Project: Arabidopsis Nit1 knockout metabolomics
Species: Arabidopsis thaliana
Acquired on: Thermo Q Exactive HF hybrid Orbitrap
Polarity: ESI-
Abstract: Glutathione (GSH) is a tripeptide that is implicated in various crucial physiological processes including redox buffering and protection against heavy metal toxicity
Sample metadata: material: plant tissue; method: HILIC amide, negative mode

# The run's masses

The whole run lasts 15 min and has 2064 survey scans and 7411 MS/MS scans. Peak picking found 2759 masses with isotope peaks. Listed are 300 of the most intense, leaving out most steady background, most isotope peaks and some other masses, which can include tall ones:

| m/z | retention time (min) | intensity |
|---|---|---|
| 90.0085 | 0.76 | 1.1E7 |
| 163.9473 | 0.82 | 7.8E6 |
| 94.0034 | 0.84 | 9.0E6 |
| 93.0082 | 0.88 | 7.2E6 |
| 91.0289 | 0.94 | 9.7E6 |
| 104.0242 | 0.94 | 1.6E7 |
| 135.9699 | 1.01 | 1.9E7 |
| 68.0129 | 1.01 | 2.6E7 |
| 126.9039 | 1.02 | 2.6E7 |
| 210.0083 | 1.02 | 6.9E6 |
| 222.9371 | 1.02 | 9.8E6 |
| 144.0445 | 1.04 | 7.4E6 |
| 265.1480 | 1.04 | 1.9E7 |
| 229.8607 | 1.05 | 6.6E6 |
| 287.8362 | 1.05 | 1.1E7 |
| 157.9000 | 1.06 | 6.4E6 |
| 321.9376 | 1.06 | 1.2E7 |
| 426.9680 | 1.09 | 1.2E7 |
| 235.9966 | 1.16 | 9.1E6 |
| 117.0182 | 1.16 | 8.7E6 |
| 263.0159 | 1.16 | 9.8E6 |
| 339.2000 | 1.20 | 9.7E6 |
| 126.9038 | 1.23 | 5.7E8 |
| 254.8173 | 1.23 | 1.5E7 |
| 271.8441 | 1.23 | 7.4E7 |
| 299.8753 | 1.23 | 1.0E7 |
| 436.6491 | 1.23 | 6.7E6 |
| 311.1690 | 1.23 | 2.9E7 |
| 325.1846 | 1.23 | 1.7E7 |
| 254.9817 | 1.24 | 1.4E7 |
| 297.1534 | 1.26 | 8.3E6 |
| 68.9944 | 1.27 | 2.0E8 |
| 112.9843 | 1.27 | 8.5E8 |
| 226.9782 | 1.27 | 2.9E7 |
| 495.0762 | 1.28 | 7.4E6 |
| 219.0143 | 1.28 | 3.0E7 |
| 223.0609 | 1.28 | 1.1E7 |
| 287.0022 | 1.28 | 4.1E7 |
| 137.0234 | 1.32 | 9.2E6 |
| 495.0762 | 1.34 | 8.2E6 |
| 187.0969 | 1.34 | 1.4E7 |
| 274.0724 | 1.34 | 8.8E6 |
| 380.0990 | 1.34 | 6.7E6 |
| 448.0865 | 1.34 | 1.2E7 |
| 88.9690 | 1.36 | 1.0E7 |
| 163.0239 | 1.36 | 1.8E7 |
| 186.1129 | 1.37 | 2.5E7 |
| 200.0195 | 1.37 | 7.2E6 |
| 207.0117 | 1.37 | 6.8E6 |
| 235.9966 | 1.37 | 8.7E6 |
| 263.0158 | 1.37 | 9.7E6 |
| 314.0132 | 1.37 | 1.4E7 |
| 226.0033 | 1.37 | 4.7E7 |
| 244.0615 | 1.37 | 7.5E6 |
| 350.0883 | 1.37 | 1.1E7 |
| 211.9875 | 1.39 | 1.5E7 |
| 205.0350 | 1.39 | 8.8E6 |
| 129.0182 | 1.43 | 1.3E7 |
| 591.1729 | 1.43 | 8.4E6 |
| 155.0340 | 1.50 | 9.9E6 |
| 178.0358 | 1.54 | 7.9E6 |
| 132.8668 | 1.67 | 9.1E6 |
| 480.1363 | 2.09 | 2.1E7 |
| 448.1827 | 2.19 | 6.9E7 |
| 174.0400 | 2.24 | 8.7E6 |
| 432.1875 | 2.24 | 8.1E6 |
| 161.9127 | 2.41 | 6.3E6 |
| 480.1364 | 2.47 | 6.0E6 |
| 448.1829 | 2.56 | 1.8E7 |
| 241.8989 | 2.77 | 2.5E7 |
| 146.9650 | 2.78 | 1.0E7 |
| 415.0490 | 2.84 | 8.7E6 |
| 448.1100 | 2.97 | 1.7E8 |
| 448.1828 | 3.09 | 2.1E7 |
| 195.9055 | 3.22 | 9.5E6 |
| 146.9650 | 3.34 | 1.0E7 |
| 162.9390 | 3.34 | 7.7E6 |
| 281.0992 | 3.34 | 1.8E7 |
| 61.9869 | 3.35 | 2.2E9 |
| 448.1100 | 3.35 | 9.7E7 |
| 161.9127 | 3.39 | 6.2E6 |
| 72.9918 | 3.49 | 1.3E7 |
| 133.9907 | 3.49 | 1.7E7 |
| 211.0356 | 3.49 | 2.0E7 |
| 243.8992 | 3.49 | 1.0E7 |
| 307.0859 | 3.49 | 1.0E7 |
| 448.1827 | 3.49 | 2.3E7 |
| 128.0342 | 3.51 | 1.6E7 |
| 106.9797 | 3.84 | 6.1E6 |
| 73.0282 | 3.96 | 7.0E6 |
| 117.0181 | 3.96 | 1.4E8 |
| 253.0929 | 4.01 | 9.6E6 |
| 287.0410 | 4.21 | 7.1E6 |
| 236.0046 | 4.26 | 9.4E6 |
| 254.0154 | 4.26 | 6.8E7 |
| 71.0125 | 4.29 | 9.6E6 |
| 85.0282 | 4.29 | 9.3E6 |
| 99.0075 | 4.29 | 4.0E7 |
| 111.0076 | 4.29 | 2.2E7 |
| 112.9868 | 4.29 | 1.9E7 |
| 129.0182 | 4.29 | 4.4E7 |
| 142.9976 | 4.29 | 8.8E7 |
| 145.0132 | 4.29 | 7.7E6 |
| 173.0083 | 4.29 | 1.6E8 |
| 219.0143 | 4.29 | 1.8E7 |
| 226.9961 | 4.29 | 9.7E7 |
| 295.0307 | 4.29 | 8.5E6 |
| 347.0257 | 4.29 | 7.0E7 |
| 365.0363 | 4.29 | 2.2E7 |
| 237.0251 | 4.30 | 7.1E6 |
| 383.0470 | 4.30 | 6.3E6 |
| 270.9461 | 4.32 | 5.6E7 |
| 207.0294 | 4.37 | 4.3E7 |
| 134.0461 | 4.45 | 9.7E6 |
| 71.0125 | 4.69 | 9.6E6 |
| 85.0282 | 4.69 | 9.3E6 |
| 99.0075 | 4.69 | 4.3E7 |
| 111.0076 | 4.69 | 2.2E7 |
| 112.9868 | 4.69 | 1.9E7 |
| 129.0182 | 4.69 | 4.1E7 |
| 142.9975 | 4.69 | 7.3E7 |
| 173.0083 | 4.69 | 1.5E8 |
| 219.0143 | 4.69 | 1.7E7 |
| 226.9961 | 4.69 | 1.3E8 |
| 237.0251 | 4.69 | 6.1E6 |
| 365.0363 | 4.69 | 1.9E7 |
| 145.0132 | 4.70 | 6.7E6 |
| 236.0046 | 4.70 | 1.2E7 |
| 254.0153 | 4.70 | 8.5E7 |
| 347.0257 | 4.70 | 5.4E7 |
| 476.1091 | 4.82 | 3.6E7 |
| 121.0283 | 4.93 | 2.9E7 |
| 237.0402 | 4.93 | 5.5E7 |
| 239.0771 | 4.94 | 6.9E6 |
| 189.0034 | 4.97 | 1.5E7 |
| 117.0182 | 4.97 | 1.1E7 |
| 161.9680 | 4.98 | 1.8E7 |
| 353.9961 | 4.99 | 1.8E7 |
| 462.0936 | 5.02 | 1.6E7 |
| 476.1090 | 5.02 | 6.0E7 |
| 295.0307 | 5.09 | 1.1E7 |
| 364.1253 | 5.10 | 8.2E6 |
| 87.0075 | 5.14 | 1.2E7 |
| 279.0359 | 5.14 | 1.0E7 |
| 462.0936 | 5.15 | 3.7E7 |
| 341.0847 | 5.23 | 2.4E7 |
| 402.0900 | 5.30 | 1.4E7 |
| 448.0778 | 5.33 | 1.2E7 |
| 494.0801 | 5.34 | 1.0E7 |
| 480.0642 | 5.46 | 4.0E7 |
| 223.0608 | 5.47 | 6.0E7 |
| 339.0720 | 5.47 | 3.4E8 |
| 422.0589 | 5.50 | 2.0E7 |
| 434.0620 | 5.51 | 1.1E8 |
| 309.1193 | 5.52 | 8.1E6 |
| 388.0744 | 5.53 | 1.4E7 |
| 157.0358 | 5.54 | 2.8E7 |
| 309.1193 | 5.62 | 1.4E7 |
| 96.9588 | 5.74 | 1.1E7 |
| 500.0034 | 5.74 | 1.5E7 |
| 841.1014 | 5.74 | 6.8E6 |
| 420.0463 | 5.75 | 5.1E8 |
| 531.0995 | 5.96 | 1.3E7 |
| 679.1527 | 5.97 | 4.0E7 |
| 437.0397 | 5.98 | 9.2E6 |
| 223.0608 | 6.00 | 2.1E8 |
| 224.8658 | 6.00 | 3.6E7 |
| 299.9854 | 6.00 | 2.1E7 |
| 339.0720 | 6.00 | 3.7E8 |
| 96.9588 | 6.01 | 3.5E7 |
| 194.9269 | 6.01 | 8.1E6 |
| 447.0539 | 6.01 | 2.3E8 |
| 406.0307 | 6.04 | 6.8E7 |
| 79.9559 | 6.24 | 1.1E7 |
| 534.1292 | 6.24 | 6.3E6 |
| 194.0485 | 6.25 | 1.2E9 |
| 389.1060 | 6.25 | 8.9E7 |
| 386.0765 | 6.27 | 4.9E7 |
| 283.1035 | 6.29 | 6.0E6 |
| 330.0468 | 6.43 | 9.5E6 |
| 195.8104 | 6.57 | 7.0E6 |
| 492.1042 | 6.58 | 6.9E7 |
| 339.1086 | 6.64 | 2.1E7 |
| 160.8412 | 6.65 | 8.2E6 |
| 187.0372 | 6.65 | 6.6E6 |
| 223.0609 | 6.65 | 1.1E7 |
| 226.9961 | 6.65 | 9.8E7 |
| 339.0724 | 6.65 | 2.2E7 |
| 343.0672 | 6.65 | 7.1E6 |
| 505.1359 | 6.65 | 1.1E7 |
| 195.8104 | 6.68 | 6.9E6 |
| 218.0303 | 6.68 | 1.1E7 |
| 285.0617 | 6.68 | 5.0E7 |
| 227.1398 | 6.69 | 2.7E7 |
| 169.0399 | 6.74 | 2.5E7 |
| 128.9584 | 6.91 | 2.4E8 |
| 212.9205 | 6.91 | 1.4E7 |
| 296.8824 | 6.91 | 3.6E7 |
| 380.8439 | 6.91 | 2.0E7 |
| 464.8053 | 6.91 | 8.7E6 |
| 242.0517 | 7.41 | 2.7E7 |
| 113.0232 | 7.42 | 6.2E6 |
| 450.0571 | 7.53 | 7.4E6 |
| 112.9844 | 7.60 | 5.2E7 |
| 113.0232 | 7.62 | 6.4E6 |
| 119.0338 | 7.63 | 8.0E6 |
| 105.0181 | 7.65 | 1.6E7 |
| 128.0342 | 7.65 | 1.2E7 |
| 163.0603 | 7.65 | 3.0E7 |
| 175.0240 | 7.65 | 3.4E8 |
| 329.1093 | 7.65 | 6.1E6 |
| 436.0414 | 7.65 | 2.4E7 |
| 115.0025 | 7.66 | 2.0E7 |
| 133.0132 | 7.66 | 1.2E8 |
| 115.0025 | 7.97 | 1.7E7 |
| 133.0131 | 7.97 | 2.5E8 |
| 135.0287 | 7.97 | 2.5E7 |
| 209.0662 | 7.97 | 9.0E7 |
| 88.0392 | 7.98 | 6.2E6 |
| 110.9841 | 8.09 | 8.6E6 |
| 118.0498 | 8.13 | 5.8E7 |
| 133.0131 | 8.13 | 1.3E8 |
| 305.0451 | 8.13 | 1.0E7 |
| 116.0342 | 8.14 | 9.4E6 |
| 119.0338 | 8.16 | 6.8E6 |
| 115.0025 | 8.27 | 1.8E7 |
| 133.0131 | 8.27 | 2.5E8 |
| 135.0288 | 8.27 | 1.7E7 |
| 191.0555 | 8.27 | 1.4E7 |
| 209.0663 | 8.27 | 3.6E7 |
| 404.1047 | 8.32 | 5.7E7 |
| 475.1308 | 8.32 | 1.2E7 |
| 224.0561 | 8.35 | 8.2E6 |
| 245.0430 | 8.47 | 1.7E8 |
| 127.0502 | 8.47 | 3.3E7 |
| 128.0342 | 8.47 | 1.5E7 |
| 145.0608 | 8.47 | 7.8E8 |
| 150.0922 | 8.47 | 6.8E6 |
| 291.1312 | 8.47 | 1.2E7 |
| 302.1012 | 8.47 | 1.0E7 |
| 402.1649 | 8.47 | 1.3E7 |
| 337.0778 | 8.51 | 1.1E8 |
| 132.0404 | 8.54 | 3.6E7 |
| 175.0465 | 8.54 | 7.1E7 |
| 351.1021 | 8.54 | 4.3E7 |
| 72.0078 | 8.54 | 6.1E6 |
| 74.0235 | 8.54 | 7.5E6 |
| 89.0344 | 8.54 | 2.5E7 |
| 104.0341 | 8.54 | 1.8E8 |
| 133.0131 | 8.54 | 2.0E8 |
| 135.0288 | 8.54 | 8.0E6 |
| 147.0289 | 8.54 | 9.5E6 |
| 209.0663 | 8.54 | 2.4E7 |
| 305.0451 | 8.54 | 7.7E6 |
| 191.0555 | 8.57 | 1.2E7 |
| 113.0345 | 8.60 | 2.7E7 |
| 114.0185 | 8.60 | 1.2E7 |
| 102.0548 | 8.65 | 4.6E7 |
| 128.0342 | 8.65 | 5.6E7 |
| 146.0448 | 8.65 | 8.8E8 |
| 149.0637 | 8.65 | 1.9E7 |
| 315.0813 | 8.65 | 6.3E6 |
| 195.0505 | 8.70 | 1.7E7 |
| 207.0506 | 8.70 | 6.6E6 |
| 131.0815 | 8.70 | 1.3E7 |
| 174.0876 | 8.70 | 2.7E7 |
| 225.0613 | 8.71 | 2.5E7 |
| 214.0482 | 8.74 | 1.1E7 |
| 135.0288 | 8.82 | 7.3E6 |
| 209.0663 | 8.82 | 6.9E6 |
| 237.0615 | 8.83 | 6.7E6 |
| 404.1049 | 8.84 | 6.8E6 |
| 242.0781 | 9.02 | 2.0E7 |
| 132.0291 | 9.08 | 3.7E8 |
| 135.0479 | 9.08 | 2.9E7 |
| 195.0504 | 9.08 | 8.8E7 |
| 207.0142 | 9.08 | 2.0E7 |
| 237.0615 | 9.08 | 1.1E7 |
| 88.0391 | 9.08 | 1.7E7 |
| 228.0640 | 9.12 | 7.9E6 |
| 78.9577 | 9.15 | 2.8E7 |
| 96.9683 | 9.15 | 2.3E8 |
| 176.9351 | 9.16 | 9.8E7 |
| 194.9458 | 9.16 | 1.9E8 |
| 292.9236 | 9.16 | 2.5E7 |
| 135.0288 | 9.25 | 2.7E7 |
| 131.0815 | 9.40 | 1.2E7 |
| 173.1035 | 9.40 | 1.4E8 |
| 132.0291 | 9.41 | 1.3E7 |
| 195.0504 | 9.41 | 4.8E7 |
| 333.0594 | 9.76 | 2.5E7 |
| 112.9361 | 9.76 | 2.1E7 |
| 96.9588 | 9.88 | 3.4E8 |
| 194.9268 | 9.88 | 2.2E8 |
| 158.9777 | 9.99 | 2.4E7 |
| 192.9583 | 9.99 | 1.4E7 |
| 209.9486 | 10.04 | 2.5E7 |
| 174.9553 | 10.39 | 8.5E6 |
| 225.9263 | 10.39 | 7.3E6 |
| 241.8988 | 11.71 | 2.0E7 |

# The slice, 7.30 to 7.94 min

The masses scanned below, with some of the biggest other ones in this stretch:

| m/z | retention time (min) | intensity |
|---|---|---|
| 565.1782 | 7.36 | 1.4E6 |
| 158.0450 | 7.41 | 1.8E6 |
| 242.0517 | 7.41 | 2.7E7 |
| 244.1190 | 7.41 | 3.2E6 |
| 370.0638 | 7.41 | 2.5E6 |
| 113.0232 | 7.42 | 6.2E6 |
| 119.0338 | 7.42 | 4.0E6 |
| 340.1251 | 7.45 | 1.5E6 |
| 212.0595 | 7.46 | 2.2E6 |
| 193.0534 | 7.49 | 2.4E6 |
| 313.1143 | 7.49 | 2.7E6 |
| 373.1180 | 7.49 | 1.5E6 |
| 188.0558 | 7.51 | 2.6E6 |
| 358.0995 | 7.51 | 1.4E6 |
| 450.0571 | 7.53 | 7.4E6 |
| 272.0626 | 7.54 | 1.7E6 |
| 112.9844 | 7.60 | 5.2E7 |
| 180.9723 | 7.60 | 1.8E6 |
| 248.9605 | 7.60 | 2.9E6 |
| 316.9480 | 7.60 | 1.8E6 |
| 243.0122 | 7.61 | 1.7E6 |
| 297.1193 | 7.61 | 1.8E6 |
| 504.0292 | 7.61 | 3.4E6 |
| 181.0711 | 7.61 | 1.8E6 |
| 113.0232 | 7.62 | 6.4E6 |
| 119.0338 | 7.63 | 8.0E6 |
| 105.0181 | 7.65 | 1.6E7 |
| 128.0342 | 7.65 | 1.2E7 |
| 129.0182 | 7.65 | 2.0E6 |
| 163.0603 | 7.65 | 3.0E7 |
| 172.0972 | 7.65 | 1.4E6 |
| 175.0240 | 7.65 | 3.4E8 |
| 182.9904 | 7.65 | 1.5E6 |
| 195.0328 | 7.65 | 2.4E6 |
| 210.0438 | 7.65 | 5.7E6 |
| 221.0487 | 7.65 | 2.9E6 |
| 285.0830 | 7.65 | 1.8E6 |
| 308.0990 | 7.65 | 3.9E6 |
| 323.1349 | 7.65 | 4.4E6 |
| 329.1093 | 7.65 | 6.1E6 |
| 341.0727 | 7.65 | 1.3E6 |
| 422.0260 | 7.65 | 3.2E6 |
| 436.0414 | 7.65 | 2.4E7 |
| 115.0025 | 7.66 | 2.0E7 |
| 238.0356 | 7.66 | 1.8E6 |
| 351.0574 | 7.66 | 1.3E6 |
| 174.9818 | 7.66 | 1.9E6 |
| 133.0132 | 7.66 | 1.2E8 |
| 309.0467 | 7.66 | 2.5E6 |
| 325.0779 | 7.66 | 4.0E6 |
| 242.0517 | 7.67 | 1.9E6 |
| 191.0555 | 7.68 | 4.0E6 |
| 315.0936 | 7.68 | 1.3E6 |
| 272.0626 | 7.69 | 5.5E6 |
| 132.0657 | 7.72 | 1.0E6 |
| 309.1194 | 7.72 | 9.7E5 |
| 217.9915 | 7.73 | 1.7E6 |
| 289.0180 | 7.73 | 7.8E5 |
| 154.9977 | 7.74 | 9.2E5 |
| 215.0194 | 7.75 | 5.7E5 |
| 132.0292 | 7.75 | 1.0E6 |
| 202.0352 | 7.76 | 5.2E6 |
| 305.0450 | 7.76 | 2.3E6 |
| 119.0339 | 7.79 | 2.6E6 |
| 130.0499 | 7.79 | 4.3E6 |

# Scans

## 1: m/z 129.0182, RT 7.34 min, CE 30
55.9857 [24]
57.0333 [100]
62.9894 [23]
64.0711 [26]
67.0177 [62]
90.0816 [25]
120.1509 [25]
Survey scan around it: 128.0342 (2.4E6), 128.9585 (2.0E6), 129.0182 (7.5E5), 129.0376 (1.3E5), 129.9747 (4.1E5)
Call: Ion formula probably C5H5O4-. The spectrum may be mixed.
Annotated peaks:
  m/z 67.0177 C4H3O- (CH2O3 lost)
  m/z 57.0333 C3H5O- (C2O3 lost)

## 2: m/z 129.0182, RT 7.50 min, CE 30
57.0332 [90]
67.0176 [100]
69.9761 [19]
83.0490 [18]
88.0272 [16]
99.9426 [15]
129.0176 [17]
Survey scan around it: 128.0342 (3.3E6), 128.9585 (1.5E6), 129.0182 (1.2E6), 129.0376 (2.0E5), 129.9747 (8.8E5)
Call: Ion formula probably C5H5O4-. Possibly formed in the source. The spectrum may be mixed.
Annotated peaks:
  m/z 129.0176 precursor
  m/z 67.0176 C4H3O- (CH2O3 lost)
  m/z 57.0332 C3H5O- (C2O3 lost)

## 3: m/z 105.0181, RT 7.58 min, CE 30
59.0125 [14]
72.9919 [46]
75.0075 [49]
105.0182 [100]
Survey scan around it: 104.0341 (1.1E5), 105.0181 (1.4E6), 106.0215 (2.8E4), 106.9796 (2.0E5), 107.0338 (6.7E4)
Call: Ion formula probably C3H5O4-.
Annotated peaks:
  m/z 105.0182 precursor
  m/z 75.0075 C2H3O3- (CH2O lost)
  m/z 72.9919 C2HO3- (CH4O lost)
  m/z 59.0125 C2H3O2- (CH2O2 lost)

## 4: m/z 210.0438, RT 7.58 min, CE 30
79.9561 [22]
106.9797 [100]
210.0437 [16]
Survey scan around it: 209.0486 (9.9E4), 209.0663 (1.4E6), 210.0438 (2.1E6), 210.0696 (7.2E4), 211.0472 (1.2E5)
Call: Ion C6H12NO5S-, likely [M-H]- of C6H13NO5S; structure open. Likely class: Organic sulfonic acids and derivatives.
Annotated peaks:
  m/z 210.0437 precursor
  m/z 106.9797 C2H3O3S- (C4H9NO2 lost)
Structure candidates for C6H13NO5S [M-H]-, most likely first:
  O=S(=O)(O)CC[N+]1([O-])CCOCC1 (in silico) 0.12
  CCON(CCS(=O)(=O)O)C(C)=O (in silico) 0.03
  none of these 0.85

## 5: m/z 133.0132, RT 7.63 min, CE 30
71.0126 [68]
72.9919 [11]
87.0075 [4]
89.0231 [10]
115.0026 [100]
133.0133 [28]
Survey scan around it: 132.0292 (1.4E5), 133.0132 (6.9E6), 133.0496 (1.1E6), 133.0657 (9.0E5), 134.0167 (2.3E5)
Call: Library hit: Malic acid; C4H6O5; [M-H]-; O=C(O)CC(O)C(=O)O.
Annotated peaks:
  m/z 133.0133 precursor
  m/z 115.0026 C4H3O4- (H2O lost)
  m/z 89.0231 C3H5O3- (CO2 lost)
  m/z 87.0075 C3H3O3- (CH2O2 lost)
  m/z 72.9919 C2HO3- (C2H4O2 lost)
  m/z 71.0126 C3H3O2- (CH2O3 lost)

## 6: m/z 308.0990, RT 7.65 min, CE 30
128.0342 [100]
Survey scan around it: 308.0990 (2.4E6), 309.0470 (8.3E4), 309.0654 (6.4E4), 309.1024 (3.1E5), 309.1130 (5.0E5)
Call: Ion C11H18NO9-, likely [M-H]- of C11H19NO9; structure open. A better scan would help confirm this.
Annotated peaks:
  m/z 128.0342 C5H6NO3- (C6H12O6 lost)
Structure candidates for C11H19NO9 [M-H]-, most likely first:
  NC(CCC(=O)OC1OC(CO)C(O)C(O)C1O)C(=O)O 0.34
  none of these 0.66

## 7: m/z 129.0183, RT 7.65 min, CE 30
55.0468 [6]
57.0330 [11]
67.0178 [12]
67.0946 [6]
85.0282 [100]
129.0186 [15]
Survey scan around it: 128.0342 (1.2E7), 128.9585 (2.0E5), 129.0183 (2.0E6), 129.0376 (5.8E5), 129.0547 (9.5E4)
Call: Ion formula probably C5H5O4-. Possibly formed in the source.
Annotated peaks:
  m/z 129.0186 precursor
  m/z 85.0282 C4H5O2- (CO2 lost)
  m/z 67.0178 C4H3O- (CH2O3 lost)
  m/z 57.0330 C3H5O- (C2O3 lost)

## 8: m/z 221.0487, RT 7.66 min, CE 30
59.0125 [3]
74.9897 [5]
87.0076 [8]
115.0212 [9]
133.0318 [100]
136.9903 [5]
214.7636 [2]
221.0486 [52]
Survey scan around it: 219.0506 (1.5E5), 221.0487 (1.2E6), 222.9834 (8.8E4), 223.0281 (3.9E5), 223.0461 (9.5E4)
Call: Ion formula probably C8H13O5S-.
Annotated peaks:
  m/z 221.0486 precursor
  m/z 136.9903 C3H5O4S- (C5H8O lost)
  m/z 133.0318 C5H9O2S- (C3H4O3 lost)
  m/z 115.0212 C5H7OS- (C3H6O4 lost)
  m/z 87.0076 C3H3O3- (C5H10O2S lost)
  m/z 74.9897 C2H3OS- (C6H10O4 lost)

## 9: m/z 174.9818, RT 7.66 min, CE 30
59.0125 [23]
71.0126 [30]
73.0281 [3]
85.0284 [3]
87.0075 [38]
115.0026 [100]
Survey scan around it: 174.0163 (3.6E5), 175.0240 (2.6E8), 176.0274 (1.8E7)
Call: Fragments with one fitting formula: 115.0026 C4H3O4-, 87.0075 C3H3O3-, 71.0126 C3H3O2-, 59.0125 C2H3O2-. The spectrum may be mixed.

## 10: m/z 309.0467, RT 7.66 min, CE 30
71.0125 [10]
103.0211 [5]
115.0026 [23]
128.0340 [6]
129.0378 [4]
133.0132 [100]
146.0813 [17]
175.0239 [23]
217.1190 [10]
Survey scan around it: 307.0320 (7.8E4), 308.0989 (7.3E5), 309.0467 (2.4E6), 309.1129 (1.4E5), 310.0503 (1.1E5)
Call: Ion formula probably C10H13O11-.
Annotated peaks:
  m/z 175.0239 C6H7O6- (C4H6O5 lost)
  m/z 133.0132 C4H5O5- (C6H8O6 lost)
  m/z 115.0026 C4H3O4- (C6H10O7 lost)
  m/z 71.0125 C3H3O2-

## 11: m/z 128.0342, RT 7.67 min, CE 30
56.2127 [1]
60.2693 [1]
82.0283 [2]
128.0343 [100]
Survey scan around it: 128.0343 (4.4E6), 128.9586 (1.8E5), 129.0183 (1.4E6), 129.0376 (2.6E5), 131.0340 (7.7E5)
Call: Composition C5H6NO3-; not identified further. A better scan would help confirm this.

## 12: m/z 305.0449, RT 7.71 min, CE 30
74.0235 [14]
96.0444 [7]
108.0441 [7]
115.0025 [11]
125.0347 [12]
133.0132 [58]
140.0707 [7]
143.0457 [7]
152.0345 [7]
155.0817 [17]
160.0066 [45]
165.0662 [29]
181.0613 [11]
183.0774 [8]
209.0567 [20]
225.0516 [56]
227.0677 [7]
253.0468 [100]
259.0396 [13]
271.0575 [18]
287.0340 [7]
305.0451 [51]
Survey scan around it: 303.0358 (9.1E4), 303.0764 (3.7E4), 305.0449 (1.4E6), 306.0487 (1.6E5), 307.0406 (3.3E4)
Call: Ion formula probably C10H13N2O7S-.
Annotated peaks:
  m/z 305.0451 precursor
  m/z 287.0340 C10H11N2O6S- (H2O lost)
  m/z 271.0575 C10H11N2O7- (H2S lost)
  m/z 259.0396 C9H11N2O5S- (CH2O2 lost)
  m/z 183.0774 C8H11N2O3- (C2H2O4S lost)
  m/z 181.0613 C8H9N2O3- (C2H4O4S lost)
  m/z 165.0662 C8H9N2O2- (C2H4O5S lost)
  m/z 160.0066 C5H6NO3S- (C5H7NO4 lost)
  m/z 155.0817 C7H11N2O2- (C3H2O5S lost)
  m/z 152.0345 C7H6NO3- (C3H7NO4S lost)
  m/z 143.0457 C5H7N2O3- (C5H6O4S lost)
  m/z 140.0707 C7H10NO2- (C3H3NO5S lost)
  m/z 133.0132 C4H5O5- (C6H8N2O2S lost)
  m/z 125.0347 C5H5N2O2- (C5H8O5S lost)
  m/z 115.0025 C4H3O4- (C6H10N2O3S lost)
  m/z 108.0441 C6H6NO- (C4H7NO6S lost)
  m/z 96.0444 C5H6NO-
  m/z 74.0235 C2H4NO2-

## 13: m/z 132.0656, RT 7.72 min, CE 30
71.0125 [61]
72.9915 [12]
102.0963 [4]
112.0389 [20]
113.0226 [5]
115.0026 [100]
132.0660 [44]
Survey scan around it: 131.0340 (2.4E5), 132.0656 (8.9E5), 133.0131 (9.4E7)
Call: Ion formula probably C5H10NO3-.

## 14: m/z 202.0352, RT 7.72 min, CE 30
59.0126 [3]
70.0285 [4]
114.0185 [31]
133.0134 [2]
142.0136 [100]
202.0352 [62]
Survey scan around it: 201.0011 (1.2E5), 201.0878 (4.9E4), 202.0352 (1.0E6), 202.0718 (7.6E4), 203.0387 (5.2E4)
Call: Ion formula probably C7H8NO6-.
Annotated peaks:
  m/z 202.0352 precursor
  m/z 142.0136 C5H4NO4- (C2H4O2 lost)
  m/z 114.0185 C4H4NO3- (C3H4O3 lost)

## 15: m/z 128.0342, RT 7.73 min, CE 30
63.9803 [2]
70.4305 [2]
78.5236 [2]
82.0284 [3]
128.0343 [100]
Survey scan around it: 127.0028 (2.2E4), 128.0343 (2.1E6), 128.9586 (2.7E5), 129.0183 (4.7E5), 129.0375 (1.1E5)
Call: Composition C5H6NO3-; not identified further. A better scan would help confirm this.

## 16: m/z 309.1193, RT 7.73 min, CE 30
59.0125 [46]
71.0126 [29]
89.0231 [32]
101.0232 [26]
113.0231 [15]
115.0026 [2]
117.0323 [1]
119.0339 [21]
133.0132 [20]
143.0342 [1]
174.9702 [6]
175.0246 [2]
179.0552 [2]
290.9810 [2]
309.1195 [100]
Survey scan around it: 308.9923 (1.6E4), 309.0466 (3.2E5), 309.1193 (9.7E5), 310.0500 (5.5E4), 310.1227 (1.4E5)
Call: Composition C12H21O9-; not identified further.
Annotated peaks:
  m/z 309.1195 precursor
  m/z 175.0246 C6H7O6- (C6H14O3 lost)
  m/z 133.0132 C4H5O5- (C8H16O4 lost)
  m/z 119.0339 C4H7O4- (C8H14O5 lost)
  m/z 115.0026 C4H3O4- (C8H18O5 lost)
  m/z 113.0231 C5H5O3- (C7H16O6 lost)
  m/z 101.0232 C4H5O3-
  m/z 89.0231 C3H5O3-
  m/z 71.0126 C3H3O2-
  m/z 59.0125 C2H3O2-

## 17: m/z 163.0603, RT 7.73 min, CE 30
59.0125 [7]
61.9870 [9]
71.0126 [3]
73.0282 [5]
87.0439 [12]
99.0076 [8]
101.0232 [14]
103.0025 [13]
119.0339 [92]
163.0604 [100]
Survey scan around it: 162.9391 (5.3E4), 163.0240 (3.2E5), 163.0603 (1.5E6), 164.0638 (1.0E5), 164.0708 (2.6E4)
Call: Ion formula probably C6H11O5-.
Annotated peaks:
  m/z 163.0604 precursor
  m/z 119.0339 C4H7O4- (C2H4O lost)
  m/z 103.0025 C3H3O4- (C3H8O lost)
  m/z 101.0232 C4H5O3- (C2H6O2 lost)
  m/z 99.0076 C4H3O3-
  m/z 87.0439 C4H7O2- (C2H4O3 lost)
  m/z 73.0282 C3H5O2- (C3H6O3 lost)
  m/z 59.0125 C2H3O2- (C4H8O3 lost)

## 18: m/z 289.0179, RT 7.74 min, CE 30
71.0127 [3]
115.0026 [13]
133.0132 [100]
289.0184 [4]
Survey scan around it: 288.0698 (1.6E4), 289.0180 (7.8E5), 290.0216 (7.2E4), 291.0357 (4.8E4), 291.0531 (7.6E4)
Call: Ion formula probably C10H9O10-.
Annotated peaks:
  m/z 289.0184 precursor
  m/z 133.0132 C4H5O5- (C6H4O5 lost)
  m/z 115.0026 C4H3O4- (C6H6O6 lost)
Structure candidates for C10H10O10 [M-H]-, most likely first:
  O=CCC1(O)CC(=O)OC(C(=O)O)CC(=O)OOC1=O 0.10
  1,4,7,10,13-pentaoxacyclopentadecane-2,5,8,11,14-pentone, O=C1COC(=O)COC(=O)COC(=O)COC(=O)CO1 0.04
  none of these 0.86

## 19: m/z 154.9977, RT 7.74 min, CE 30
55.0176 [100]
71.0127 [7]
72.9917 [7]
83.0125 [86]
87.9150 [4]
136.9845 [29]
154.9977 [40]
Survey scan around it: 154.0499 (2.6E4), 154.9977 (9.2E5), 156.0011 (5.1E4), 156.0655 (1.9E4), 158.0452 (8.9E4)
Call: Ion formula probably C6H3O5-. A better scan would help confirm this.
Annotated peaks:
  m/z 154.9977 precursor
  m/z 83.0125 C4H3O2- (C2O3 lost)
  m/z 72.9917 C2HO3- (C4H2O2 lost)
  m/z 71.0127 C3H3O2- (C3O3 lost)
  m/z 55.0176 C3H3O- (C3O4 lost)

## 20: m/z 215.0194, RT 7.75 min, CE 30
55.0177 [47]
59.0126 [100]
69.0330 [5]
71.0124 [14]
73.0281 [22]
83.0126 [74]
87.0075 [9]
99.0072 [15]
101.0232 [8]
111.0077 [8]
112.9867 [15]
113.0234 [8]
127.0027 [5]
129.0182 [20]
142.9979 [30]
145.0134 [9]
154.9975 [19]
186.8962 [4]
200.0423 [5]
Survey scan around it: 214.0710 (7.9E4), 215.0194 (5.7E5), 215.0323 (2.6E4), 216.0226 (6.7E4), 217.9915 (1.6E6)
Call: Composition C8H7O7-; not identified further.
Annotated peaks:
  m/z 145.0134 C5H5O5- (C3H2O2 lost)
  m/z 142.9979 C5H3O5- (C3H4O2 lost)
  m/z 129.0182 C5H5O4- (C3H2O3 lost)
  m/z 127.0027 C5H3O4- (C3H4O3 lost)
  m/z 113.0234 C5H5O3- (C3H2O4 lost)
  m/z 112.9867 C4HO4- (C4H6O3 lost)
  m/z 111.0077 C5H3O3- (C3H4O4 lost)
  m/z 101.0232 C4H5O3- (C4H2O4 lost)
  m/z 99.0072 C4H3O3- (C4H4O4 lost)
  m/z 87.0075 C3H3O3- (C5H4O4 lost)
  m/z 83.0126 C4H3O2- (C4H4O5 lost)
  m/z 71.0124 C3H3O2- (C5H4O5 lost)
  m/z 69.0330 C4H5O- (C4H2O6 lost)
  m/z 59.0126 C2H3O2- (C6H4O5 lost)
  m/z 55.0177 C3H3O- (C5H4O6 lost)

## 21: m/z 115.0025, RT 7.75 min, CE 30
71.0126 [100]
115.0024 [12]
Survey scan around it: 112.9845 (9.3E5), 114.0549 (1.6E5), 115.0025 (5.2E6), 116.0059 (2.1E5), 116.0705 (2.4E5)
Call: Elutes with scan 5, and together they fit one molecule, C4H6O5, as [M-H]- there and [M-H-H2O]- here. The ion is then C4H3O4-.
Annotated peaks:
  m/z 115.0024 precursor
  m/z 71.0126 C3H3O2- (CO2 lost)

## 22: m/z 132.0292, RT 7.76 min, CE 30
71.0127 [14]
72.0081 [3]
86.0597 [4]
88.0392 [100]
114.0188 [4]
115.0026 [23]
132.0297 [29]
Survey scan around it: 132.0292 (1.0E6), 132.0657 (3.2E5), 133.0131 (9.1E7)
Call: Composition C4H6NO4-; not identified further. Likely class: Carboxylic acids and derivatives.
Annotated peaks:
  m/z 132.0297 precursor
  m/z 115.0026 C4H3O4- (NH3 lost)
  m/z 88.0392 C3H6NO2- (CO2 lost)
  m/z 71.0127 C3H3O2- (CH3NO2 lost)

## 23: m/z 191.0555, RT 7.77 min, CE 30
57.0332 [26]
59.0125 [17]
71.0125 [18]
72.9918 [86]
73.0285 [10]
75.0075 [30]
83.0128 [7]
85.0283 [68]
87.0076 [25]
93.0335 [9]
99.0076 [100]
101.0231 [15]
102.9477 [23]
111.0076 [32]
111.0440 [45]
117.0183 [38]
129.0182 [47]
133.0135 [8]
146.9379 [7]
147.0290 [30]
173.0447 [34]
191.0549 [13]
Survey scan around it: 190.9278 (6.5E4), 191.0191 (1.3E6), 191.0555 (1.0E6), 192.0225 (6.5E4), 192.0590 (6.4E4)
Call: Composition C7H11O6-; not identified further.
Annotated peaks:
  m/z 191.0549 precursor
  m/z 173.0447 C7H9O5- (H2O lost)
  m/z 147.0290 C5H7O5- (C2H4O lost)
  m/z 133.0135 C4H5O5- (C3H6O lost)
  m/z 129.0182 C5H5O4- (C2H6O2 lost)
  m/z 117.0183 C4H5O4- (C3H6O2 lost)
  m/z 111.0440 C6H7O2- (CH4O4 lost)
  m/z 111.0076 C5H3O3-
  m/z 101.0231 C4H5O3- (C3H6O3 lost)
  m/z 99.0076 C4H3O3- (C3H8O3 lost)
  m/z 93.0335 C6H5O-
  m/z 87.0076 C3H3O3- (C4H8O3 lost)
  m/z 85.0283 C4H5O2- (C3H6O4 lost)
  m/z 83.0128 C4H3O2- (C3H8O4 lost)
  m/z 75.0075 C2H3O3- (C5H8O3 lost)
  m/z 73.0285 C3H5O2- (C4H6O4 lost)
  m/z 72.9918 C2HO3- (C5H10O3 lost)
  m/z 71.0125 C3H3O2- (C4H8O4 lost)
  m/z 59.0125 C2H3O2- (C5H8O4 lost)
  m/z 57.0332 C3H5O- (C4H6O5 lost)

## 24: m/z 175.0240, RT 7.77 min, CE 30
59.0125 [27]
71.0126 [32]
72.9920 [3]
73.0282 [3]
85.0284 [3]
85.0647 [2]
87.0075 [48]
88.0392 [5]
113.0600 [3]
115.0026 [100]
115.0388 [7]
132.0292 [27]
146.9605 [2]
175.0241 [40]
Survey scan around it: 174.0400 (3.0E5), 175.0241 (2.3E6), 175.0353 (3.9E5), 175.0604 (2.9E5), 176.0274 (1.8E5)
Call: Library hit: Ascorbic acid; C6H8O6; [M-H]-; O=C1OC(C(O)CO)C(O)=C1O. Could also be OCC(O)c1oc(O)c(O)c1O. (Dihydrofurans).
Annotated peaks:
  m/z 175.0241 precursor
  m/z 115.0026 C4H3O4- (C2H4O2 lost)
  m/z 87.0075 C3H3O3- (C3H4O3 lost)
  m/z 85.0284 C4H5O2- (C2H2O4 lost)
  m/z 73.0282 C3H5O2- (C3H2O4 lost)
  m/z 72.9920 C2HO3- (C4H6O3 lost)
  m/z 71.0126 C3H3O2- (C3H4O4 lost)
  m/z 59.0125 C2H3O2- (C4H4O4 lost)

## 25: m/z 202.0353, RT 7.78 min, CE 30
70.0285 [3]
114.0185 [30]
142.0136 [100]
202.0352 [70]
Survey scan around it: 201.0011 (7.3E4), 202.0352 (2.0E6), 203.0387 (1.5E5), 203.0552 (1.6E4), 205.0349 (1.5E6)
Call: Ion formula probably C7H8NO6-.
Annotated peaks:
  m/z 202.0352 precursor
  m/z 142.0136 C5H4NO4- (C2H4O2 lost)
  m/z 114.0185 C4H4NO3- (C3H4O3 lost)

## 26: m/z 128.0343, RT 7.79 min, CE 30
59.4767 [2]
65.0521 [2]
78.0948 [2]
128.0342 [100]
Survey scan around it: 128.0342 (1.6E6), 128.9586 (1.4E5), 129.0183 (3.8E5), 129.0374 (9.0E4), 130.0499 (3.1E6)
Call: Composition C5H6NO3-; not identified further. A better scan would help confirm this.

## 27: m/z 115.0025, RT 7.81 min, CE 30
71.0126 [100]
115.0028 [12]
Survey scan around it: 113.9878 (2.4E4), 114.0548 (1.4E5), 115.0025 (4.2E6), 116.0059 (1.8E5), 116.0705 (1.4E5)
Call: Elutes with scan 5, and together they fit one molecule, C4H6O5, as [M-H]- there and [M-H-H2O]- here. The ion is then C4H3O4-.
Annotated peaks:
  m/z 115.0028 precursor
  m/z 71.0126 C3H3O2- (CO2 lost)

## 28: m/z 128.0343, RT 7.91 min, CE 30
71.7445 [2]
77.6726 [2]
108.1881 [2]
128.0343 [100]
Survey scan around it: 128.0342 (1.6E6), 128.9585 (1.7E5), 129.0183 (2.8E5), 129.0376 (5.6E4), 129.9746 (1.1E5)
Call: Ion formula probably C5H6NO3-. A better scan would help confirm this.

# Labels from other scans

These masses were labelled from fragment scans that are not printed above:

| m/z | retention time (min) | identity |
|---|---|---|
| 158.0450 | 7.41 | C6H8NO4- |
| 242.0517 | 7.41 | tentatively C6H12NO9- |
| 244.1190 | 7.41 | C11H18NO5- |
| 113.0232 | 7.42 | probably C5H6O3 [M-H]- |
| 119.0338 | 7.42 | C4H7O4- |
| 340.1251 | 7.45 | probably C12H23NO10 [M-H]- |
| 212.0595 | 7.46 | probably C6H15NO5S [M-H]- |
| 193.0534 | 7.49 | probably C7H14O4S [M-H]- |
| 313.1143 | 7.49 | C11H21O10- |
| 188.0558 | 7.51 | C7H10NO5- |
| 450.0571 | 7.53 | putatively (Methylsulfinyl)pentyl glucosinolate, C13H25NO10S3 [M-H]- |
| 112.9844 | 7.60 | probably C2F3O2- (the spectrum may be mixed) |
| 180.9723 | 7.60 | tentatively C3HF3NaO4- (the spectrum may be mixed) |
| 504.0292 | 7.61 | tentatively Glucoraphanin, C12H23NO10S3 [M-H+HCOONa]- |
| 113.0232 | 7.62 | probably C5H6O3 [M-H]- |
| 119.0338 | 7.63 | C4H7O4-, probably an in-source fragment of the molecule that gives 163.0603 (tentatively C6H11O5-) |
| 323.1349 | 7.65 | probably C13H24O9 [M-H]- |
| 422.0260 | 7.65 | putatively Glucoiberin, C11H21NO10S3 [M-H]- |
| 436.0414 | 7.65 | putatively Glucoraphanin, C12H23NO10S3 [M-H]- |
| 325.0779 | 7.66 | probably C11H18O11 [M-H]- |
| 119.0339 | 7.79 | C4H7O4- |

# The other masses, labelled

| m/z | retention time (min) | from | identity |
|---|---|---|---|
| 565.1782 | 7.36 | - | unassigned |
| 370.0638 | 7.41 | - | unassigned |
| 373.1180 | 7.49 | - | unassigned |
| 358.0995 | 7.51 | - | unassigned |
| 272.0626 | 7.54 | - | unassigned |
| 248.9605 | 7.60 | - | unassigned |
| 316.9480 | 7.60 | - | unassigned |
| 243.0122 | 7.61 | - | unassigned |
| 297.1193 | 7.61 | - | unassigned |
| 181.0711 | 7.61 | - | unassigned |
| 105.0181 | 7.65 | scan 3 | tentatively C3H5O4- |
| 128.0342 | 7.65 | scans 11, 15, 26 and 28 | probably C5H6NO3- |
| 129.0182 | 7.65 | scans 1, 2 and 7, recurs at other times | tentatively C5H5O4- (the spectrum may be mixed) (perhaps background, or a peak's tail) |
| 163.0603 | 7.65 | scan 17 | tentatively C6H11O5- |
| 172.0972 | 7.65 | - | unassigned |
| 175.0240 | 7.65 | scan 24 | putatively Ascorbic acid or an isomer, C6H8O6 [M-H]- |
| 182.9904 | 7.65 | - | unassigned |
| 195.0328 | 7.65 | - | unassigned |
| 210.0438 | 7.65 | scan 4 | probably C6H13NO5S [M-H]- |
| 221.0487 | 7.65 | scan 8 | tentatively C8H13O5S- |
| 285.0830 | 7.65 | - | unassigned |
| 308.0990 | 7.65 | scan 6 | probably C11H19NO9 [M-H]- |
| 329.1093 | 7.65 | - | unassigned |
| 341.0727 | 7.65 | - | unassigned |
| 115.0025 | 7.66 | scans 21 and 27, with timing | C4H3O4-, probably an in-source fragment of the molecule that gives 175.0240 (putatively Ascorbic acid or an isomer) |
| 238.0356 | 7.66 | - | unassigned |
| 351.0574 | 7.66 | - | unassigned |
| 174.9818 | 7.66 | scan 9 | unassigned |
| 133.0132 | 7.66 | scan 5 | putatively Malic acid, C4H6O5 [M-H]- |
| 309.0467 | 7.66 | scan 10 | tentatively C10H13O11- |
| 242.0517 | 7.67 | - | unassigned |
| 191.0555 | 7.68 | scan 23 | C7H11O6- |
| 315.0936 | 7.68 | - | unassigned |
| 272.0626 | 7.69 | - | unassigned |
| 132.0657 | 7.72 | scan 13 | tentatively C5H10NO3- |
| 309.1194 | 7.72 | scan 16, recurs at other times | C12H21O9- (perhaps background, or a peak's tail) |
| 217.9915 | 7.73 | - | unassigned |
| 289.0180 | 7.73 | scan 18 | tentatively C10H9O10- |
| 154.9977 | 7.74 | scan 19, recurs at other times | tentatively C6H3O5- (perhaps background, or a peak's tail) |
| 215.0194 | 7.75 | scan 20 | C8H7O7- |
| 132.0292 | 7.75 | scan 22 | C4H6NO4- |
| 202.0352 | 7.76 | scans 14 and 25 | tentatively C7H8NO6- |
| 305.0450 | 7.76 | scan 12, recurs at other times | tentatively C10H13N2O7S- (perhaps background, or a peak's tail) |
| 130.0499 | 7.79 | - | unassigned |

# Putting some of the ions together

- At 7.65 min, 2 masses probably come from one molecule, putatively Ascorbic acid or an isomer (C6H8O6): 175.0240 [M-H]- and 115.0025 fragment.